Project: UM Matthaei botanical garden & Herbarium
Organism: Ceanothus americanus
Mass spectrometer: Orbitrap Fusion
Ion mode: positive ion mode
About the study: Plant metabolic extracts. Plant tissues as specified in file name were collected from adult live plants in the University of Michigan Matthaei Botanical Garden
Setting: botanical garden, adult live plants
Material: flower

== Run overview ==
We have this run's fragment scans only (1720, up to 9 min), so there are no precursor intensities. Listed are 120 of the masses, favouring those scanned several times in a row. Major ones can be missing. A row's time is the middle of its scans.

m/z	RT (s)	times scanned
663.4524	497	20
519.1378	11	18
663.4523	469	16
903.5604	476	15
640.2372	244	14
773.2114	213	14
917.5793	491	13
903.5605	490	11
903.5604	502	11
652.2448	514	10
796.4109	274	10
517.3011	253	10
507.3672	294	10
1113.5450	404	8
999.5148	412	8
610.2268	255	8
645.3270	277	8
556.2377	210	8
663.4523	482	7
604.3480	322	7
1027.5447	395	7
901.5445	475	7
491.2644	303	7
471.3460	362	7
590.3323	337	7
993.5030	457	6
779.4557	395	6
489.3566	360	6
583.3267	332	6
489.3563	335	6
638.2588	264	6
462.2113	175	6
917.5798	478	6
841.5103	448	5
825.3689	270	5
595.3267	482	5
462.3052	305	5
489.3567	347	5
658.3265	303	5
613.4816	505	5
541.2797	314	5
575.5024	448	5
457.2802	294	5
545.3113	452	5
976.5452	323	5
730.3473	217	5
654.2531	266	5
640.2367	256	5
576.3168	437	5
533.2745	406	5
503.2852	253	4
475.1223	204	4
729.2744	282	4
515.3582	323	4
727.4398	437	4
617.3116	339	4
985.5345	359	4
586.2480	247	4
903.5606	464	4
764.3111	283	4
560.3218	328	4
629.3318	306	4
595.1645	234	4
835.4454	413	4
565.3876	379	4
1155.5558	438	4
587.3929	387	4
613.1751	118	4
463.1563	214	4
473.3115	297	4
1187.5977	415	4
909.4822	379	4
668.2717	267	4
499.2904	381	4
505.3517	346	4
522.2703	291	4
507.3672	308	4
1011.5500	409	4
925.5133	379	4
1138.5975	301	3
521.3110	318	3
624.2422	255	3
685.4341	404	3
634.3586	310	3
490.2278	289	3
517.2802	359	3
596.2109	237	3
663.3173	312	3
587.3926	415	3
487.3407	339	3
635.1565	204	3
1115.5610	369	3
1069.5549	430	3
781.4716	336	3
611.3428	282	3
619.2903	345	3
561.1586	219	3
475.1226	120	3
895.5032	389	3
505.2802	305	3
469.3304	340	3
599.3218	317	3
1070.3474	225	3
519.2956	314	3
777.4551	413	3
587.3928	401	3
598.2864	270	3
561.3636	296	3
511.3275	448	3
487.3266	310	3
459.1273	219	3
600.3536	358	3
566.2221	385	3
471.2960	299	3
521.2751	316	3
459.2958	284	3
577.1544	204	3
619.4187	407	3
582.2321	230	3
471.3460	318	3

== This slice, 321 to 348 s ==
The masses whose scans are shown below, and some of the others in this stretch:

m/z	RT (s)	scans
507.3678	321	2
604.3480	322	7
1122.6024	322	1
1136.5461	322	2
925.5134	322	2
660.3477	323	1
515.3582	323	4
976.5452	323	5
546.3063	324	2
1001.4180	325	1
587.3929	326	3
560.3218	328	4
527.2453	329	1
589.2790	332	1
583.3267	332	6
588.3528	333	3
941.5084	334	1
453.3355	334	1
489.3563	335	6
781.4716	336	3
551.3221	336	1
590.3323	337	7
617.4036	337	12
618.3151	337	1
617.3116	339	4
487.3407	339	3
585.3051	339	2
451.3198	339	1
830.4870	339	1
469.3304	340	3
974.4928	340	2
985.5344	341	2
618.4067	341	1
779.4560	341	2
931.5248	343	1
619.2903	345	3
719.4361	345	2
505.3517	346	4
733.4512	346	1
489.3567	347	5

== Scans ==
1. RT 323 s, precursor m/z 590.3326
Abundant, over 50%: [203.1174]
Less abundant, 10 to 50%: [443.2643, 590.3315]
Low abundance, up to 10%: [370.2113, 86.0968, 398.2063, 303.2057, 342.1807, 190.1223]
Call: C33H44N5O5+; most likely C33H43N5O5 as [M+H]+. No structure assigned. Likely class: Carboxylic acids and derivatives.
Peak formulas, by exact mass:
  590.3315: precursor
  443.2643: C24H35N4O4+
  398.2063: C22H28N3O4+
  370.2113: C21H28N3O3+
  203.1174: C12H15N2O+
  86.0968: C5H12N+

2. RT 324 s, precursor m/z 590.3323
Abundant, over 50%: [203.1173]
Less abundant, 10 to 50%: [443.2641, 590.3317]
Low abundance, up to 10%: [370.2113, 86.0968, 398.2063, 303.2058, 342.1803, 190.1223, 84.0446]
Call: C33H44N5O5+; most likely C33H43N5O5 as [M+H]+. No structure assigned. Likely class: Carboxylic acids and derivatives.
Peak formulas, by exact mass:
  590.3317: precursor
  443.2641: C24H35N4O4+
  398.2063: C22H28N3O4+
  370.2113: C21H28N3O3+
  203.1173: C12H15N2O+
  86.0968: C5H12N+

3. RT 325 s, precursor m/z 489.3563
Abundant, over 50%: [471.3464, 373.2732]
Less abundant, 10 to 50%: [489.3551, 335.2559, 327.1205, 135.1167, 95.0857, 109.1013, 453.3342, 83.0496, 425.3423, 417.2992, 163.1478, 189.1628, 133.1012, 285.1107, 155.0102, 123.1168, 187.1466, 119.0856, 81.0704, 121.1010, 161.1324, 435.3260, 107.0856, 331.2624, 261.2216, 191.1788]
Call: Composition C30H49O5+; not identified further.
Peak formulas, by exact mass:
  489.3551: precursor
  471.3464: C30H47O4+
  453.3342: C30H45O3+
  435.3260: C30H43O2+
  425.3423: C29H45O2+
  417.2992: C26H41O4+
  373.2732: C24H37O3+
  331.2624: C22H35O2+
  261.2216: C18H29O+
  191.1788: C14H23+
  189.1628: C14H21+
  163.1478: C12H19+
  161.1324: C12H17+
  135.1167: C10H15+
  133.1012: C10H13+
  123.1168: C9H15+
  121.1010: C9H13+
  119.0856: C9H11+
  109.1013: C8H13+
  107.0856: C8H11+
  95.0857: C7H11+
  83.0496: C5H7O+
  81.0704: C6H9+

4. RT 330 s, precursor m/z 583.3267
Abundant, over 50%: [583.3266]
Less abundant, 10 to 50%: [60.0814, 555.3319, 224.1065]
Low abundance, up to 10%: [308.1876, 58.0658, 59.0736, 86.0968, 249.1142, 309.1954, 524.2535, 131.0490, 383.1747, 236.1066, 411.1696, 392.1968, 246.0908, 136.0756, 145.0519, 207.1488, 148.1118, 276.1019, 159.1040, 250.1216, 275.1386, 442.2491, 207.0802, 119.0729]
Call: Neutral losses: CO to 555.3319, C3H9N to 524.2535. By mass alone: 136.0756 C8H10NO+, 86.0968 C5H12N+, 60.0814 C3H10N+, 58.0658 C3H8N+. Often a marker: 86.0968 (leucine or isoleucine immonium); isomers are possible.

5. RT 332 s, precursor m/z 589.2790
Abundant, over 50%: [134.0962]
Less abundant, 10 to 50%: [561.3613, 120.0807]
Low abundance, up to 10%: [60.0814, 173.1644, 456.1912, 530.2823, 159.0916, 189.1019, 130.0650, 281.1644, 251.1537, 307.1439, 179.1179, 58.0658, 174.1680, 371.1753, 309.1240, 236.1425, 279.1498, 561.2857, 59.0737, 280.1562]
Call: By mass alone: 134.0962 C9H12N+, 120.0807 C8H10N+, 60.0814 C3H10N+.

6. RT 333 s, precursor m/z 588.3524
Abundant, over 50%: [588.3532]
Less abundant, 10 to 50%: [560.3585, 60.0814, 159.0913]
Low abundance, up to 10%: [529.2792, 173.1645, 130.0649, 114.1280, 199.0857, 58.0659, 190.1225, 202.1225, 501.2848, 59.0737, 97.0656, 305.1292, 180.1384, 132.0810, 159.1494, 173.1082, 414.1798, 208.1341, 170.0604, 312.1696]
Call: Neutral losses: CO to 560.3585, C3H9N to 529.2792. By mass alone: 159.0913 C10H11N2+, 130.0649 C9H8N+, 114.1280 C7H16N+, 60.0814 C3H10N+, 58.0659 C3H8N+. Often a marker: 159.0913 (tryptophan immonium); isomers are possible.

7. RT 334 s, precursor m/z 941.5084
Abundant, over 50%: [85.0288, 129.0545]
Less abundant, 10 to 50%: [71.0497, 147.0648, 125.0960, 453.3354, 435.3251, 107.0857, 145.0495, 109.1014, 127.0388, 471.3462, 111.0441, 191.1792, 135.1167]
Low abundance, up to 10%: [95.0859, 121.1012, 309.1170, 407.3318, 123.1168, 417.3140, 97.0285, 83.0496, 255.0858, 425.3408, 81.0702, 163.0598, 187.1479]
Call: Composition C48H77O18+; not identified further.
Peak formulas, by exact mass:
  471.3462: C30H47O4+
  453.3354: C30H45O3+
  435.3251: C30H43O2+
  425.3408: C29H45O2+
  417.3140: C30H41O+
  407.3318: C29H43O+
  309.1170: C12H21O9+
  255.0858: C12H15O6+
  191.1792: C14H23+
  187.1479: C14H19+
  163.0598: C6H11O5+
  147.0648: C6H11O4+
  145.0495: C6H9O4+
  135.1167: C10H15+
  129.0545: C6H9O3+
  127.0388: C6H7O3+
  125.0960: C8H13O+
  123.1168: C9H15+
  121.1012: C9H13+
  111.0441: C6H7O2+
  109.1014: C8H13+
  107.0857: C8H11+
  97.0285: C5H5O2+
  95.0859: C7H11+
  85.0288: C4H5O2+
  83.0496: C5H7O+
  81.0702: C6H9+
  71.0497: C4H7O+

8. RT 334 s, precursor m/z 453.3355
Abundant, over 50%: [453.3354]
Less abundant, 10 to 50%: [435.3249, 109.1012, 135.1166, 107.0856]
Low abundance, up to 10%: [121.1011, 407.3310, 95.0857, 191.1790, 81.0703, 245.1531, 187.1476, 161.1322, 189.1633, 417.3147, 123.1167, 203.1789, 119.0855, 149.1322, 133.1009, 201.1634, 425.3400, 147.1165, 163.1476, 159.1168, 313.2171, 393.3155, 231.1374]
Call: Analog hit: Betulonic acid | C=C(C)C1CCC2(C(=O)O)CCC3(C)C(CCC4C5(C)CCC(=O)C(C)(C)C5CCC43C)C12 | [M+H]+ | delta -2.0157 | -H2. (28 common, 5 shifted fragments) Ion C30H45O3+, neutral C30H44O3. Likely change: two fewer hydrogens (one more ring or double bond). The scaffold is a hypothesis.
Peak formulas, by exact mass:
  453.3354: precursor
  435.3249: C30H43O2+
  407.3310: C29H43O+
  231.1374: C15H19O2+
  203.1789: C15H23+
  201.1634: C15H21+
  191.1790: C14H23+
  189.1633: C14H21+
  187.1476: C14H19+
  163.1476: C12H19+
  161.1322: C12H17+
  159.1168: C12H15+
  149.1322: C11H17+
  147.1165: C11H15+
  135.1166: C10H15+
  133.1009: C10H13+
  123.1167: C9H15+
  121.1011: C9H13+
  119.0855: C9H11+
  109.1012: C8H13+
  107.0856: C8H11+
  95.0857: C7H11+
  81.0703: C6H9+

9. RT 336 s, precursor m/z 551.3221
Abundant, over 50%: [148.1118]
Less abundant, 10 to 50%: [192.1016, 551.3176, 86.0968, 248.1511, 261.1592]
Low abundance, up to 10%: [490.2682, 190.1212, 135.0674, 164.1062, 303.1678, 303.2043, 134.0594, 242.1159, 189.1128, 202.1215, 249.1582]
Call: By mass alone: 148.1118 C10H14N+, 86.0968 C5H12N+. Often a marker: 86.0968 (leucine or isoleucine immonium); isomers are possible.

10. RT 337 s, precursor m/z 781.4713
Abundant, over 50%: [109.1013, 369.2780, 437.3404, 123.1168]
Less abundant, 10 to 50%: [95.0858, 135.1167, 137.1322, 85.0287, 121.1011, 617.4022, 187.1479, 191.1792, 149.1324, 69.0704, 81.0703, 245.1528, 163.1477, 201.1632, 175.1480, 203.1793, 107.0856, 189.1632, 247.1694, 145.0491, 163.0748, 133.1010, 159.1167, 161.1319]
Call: C42H69O13+; most likely C42H68O13 as [M+H]+. No structure assigned.
Peak formulas, by exact mass:
  617.4022: C36H57O8+
  437.3404: C30H45O2+
  369.2780: C25H37O2+
  247.1694: C16H23O2+
  245.1528: C16H21O2+
  203.1793: C15H23+
  201.1632: C15H21+
  191.1792: C14H23+
  189.1632: C14H21+
  187.1479: C14H19+
  175.1480: C13H19+
  163.1477: C12H19+
  163.0748: C10H11O2+
  161.1319: C12H17+
  159.1167: C12H15+
  149.1324: C11H17+
  145.0491: C6H9O4+
  137.1322: C10H17+
  135.1167: C10H15+
  133.1010: C10H13+
  123.1168: C9H15+
  121.1011: C9H13+
  109.1013: C8H13+
  107.0856: C8H11+
  95.0858: C7H11+
  85.0287: C4H5O2+
  81.0703: C6H9+
  69.0704: C5H9+

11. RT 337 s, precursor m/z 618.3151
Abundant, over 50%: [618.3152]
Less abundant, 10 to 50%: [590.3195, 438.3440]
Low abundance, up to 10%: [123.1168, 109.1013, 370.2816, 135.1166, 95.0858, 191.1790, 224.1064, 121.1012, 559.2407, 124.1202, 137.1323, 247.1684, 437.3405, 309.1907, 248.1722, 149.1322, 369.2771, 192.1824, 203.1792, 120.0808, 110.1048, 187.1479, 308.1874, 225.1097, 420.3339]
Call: Best ion formula, uncertain: C38H41N4O4+. The selected precursor is its M+1 isotope peak.

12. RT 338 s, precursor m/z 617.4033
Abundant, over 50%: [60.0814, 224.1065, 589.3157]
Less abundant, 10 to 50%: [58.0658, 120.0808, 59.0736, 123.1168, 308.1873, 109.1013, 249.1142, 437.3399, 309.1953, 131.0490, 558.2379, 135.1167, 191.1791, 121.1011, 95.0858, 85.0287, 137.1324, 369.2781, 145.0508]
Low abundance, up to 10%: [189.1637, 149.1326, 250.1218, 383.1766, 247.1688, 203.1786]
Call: Neutral losses: C6H12O6 to 437.3399. By mass alone: 149.1326 C11H17+, 145.0508 C7H5N4+, 137.1324 C10H17+, 135.1167 C10H15+, 123.1168 C9H15+, 121.1011 C9H13+, 120.0808 C8H10N+, 109.1013 C8H13+, 95.0858 C7H11+, 85.0287 C4H5O2+, 60.0814 C3H10N+, 58.0658 C3H8N+. Often a marker: 120.0808 (phenylalanine immonium); isomers are possible.

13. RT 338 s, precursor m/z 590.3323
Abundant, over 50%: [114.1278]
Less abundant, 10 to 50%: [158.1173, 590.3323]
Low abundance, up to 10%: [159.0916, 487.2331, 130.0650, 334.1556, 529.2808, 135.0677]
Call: Best ion formula, uncertain: C33H44N5O5+. Likely class: Carboxylic acids and derivatives.
Peak formulas, by exact mass:
  590.3323: precursor
  487.2331: C28H31N4O4+
  334.1556: C20H20N3O2+
  159.0916: C10H11N2+
  158.1173: C8H16NO2+
  130.0650: C9H8N+
  114.1278: C7H16N+

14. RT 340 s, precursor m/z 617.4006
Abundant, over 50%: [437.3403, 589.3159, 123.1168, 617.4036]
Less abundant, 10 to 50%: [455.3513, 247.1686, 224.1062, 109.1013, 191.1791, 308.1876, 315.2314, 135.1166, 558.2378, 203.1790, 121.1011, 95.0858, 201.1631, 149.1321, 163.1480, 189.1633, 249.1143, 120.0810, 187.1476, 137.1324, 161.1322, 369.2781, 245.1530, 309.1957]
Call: By mass alone: 163.1480 C12H19+, 161.1322 C12H17+, 149.1321 C11H17+, 137.1324 C10H17+, 135.1166 C10H15+, 123.1168 C9H15+, 121.1011 C9H13+, 120.0810 C8H10N+, 109.1013 C8H13+, 95.0858 C7H11+.

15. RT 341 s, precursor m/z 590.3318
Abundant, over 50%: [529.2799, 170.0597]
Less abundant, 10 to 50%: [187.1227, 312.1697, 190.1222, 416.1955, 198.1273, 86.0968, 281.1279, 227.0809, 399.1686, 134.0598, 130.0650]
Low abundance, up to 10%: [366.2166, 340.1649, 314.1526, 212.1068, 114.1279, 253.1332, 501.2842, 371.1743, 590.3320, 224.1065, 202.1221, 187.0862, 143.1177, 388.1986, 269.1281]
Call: C33H44N5O5+; most likely C33H43N5O5 as [M+H]+. No structure assigned. Likely class: Carboxylic acids and derivatives.
Peak formulas, by exact mass:
  590.3320: precursor
  529.2799: C31H37N4O4+
  501.2842: C30H37N4O3+
  416.1955: C25H26N3O3+
  371.1743: C24H23N2O2+
  366.2166: C22H28N3O2+
  340.1649: C19H22N3O3+
  312.1697: C18H22N3O2+
  281.1279: C17H17N2O2+
  253.1332: C16H17N2O+
  227.0809: C13H11N2O2+
  224.1065: C15H14NO+
  212.1068: C14H14NO+
  202.1221: C13H16NO+
  198.1273: C14H16N+
  190.1222: C12H16NO+
  187.1227: C12H15N2+
  187.0862: C11H11N2O+
  170.0597: C11H8NO+
  134.0598: C8H8NO+
  130.0650: C9H8N+
  114.1279: C7H16N+
  86.0968: C5H12N+

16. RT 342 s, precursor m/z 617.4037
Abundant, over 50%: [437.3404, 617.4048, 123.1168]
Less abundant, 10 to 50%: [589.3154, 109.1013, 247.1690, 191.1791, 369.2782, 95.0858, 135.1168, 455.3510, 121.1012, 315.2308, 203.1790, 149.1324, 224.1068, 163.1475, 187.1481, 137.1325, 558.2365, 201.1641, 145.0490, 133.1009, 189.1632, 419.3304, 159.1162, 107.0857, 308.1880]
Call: C36H57O8+; most likely C36H56O8 as [M+H]+. No structure assigned.
Peak formulas, by exact mass:
  617.4048: precursor
  455.3510: C30H47O3+
  437.3404: C30H45O2+
  419.3304: C30H43O+
  369.2782: C25H37O2+
  315.2308: C21H31O2+
  247.1690: C16H23O2+
  203.1790: C15H23+
  201.1641: C15H21+
  191.1791: C14H23+
  189.1632: C14H21+
  187.1481: C14H19+
  163.1475: C12H19+
  159.1162: C12H15+
  149.1324: C11H17+
  145.0490: C6H9O4+
  137.1325: C10H17+
  135.1168: C10H15+
  133.1009: C10H13+
  123.1168: C9H15+
  121.1012: C9H13+
  109.1013: C8H13+
  107.0857: C8H11+
  95.0858: C7H11+
Chance of each structure for C36H56O8 [M+H]+:
  CC(C)=CC1C=C(C2CCC3(C)C2CCC2C4(C)CCC(OC5OC(CO)C(O)C(O)C5O)C(C)(C)C4CCC23C)C(=O)O1 0.10
  something else 0.90

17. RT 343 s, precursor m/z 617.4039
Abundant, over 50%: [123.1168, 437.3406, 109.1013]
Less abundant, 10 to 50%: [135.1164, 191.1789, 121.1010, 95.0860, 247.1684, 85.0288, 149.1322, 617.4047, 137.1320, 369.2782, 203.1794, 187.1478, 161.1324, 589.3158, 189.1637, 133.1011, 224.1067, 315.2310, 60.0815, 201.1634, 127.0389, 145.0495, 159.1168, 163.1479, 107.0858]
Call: C36H57O8+; most likely C36H56O8 as [M+H]+. No structure assigned.
Peak formulas, by exact mass:
  617.4047: precursor
  437.3406: C30H45O2+
  369.2782: C25H37O2+
  315.2310: C21H31O2+
  247.1684: C16H23O2+
  203.1794: C15H23+
  201.1634: C15H21+
  191.1789: C14H23+
  189.1637: C14H21+
  187.1478: C14H19+
  163.1479: C12H19+
  161.1324: C12H17+
  159.1168: C12H15+
  149.1322: C11H17+
  145.0495: C6H9O4+
  137.1320: C10H17+
  135.1164: C10H15+
  133.1011: C10H13+
  127.0389: C6H7O3+
  123.1168: C9H15+
  121.1010: C9H13+
  109.1013: C8H13+
  107.0858: C8H11+
  95.0860: C7H11+
  85.0288: C4H5O2+
Chance of each structure for C36H56O8 [M+H]+:
  CC(C)=CC1C=C(C2CCC3(C)C2CCC2C4(C)CCC(OC5OC(CO)C(O)C(O)C5O)C(C)(C)C4CCC23C)C(=O)O1 0.10
  something else 0.90

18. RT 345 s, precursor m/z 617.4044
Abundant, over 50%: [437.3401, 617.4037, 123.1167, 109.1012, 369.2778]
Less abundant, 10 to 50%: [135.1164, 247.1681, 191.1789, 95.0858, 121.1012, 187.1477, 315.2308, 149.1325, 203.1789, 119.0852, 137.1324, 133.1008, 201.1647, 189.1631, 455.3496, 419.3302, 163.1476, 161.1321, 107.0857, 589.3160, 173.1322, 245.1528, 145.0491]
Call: C36H57O8+; most likely C36H56O8 as [M+H]+. No structure assigned.
Peak formulas, by exact mass:
  617.4037: precursor
  455.3496: C30H47O3+
  437.3401: C30H45O2+
  419.3302: C30H43O+
  369.2778: C25H37O2+
  315.2308: C21H31O2+
  247.1681: C16H23O2+
  245.1528: C16H21O2+
  203.1789: C15H23+
  201.1647: C15H21+
  191.1789: C14H23+
  189.1631: C14H21+
  187.1477: C14H19+
  173.1322: C13H17+
  163.1476: C12H19+
  161.1321: C12H17+
  149.1325: C11H17+
  145.0491: C6H9O4+
  137.1324: C10H17+
  135.1164: C10H15+
  133.1008: C10H13+
  123.1167: C9H15+
  121.1012: C9H13+
  119.0852: C9H11+
  109.1012: C8H13+
  107.0857: C8H11+
  95.0858: C7H11+
Chance of each structure for C36H56O8 [M+H]+:
  CC(C)=CC1C=C(C2CCC3(C)C2CCC2C4(C)CCC(OC5OC(CO)C(O)C(O)C5O)C(C)(C)C4CCC23C)C(=O)O1 0.10
  something else 0.90

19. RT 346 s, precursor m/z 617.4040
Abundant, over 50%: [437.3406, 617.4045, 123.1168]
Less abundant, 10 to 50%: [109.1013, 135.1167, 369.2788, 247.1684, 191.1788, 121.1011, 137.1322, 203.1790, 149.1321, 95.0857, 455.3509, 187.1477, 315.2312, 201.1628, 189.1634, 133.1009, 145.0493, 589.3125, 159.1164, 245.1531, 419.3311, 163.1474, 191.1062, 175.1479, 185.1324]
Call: C36H57O8+; most likely C36H56O8 as [M+H]+. No structure assigned.
Peak formulas, by exact mass:
  617.4045: precursor
  455.3509: C30H47O3+
  437.3406: C30H45O2+
  419.3311: C30H43O+
  369.2788: C25H37O2+
  315.2312: C21H31O2+
  247.1684: C16H23O2+
  245.1531: C16H21O2+
  203.1790: C15H23+
  201.1628: C15H21+
  191.1788: C14H23+
  191.1062: C12H15O2+
  189.1634: C14H21+
  187.1477: C14H19+
  185.1324: C14H17+
  175.1479: C13H19+
  163.1474: C12H19+
  159.1164: C12H15+
  149.1321: C11H17+
  145.0493: C6H9O4+
  137.1322: C10H17+
  135.1167: C10H15+
  133.1009: C10H13+
  123.1168: C9H15+
  121.1011: C9H13+
  109.1013: C8H13+
  95.0857: C7H11+
Chance of each structure for C36H56O8 [M+H]+:
  CC(C)=CC1C=C(C2CCC3(C)C2CCC2C4(C)CCC(OC5OC(CO)C(O)C(O)C5O)C(C)(C)C4CCC23C)C(=O)O1 0.10
  something else 0.90

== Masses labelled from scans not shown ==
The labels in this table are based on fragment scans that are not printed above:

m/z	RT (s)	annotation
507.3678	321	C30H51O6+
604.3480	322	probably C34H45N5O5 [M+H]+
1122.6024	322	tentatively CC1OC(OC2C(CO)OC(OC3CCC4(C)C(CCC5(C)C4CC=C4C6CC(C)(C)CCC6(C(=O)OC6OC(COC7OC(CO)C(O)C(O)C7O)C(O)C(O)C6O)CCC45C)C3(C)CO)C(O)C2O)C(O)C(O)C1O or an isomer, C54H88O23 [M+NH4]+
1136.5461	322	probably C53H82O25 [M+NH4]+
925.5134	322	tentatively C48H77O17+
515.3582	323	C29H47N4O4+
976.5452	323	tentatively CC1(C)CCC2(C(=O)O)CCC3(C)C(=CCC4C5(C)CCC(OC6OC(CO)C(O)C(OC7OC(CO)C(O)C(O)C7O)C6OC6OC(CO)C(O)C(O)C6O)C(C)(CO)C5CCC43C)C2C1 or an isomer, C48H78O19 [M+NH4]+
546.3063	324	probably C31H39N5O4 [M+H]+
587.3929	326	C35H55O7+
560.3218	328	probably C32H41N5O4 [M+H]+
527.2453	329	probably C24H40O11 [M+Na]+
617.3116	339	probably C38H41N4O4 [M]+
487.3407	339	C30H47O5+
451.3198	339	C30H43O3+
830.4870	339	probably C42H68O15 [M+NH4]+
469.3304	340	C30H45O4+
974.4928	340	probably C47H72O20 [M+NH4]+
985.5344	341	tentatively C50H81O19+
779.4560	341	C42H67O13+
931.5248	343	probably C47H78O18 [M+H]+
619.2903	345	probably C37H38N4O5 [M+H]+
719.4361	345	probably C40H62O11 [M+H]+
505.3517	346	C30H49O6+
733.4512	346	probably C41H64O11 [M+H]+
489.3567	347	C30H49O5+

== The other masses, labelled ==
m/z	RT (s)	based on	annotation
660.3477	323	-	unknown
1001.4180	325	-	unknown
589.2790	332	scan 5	unknown
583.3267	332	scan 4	unknown
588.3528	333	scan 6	unknown
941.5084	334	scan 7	C48H77O18+
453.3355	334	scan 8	probably C30H44O3 [M+H]+
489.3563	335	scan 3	C30H49O5+
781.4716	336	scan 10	probably C42H68O13 [M+H]+
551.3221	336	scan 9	unknown
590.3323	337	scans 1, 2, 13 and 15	probably C33H43N5O5 [M+H]+
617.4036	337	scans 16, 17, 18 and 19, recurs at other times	probably C36H56O8 [M+H]+ (perhaps background, or a peak's tail)
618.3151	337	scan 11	perhaps an isotope peak of C38H41N4O4+
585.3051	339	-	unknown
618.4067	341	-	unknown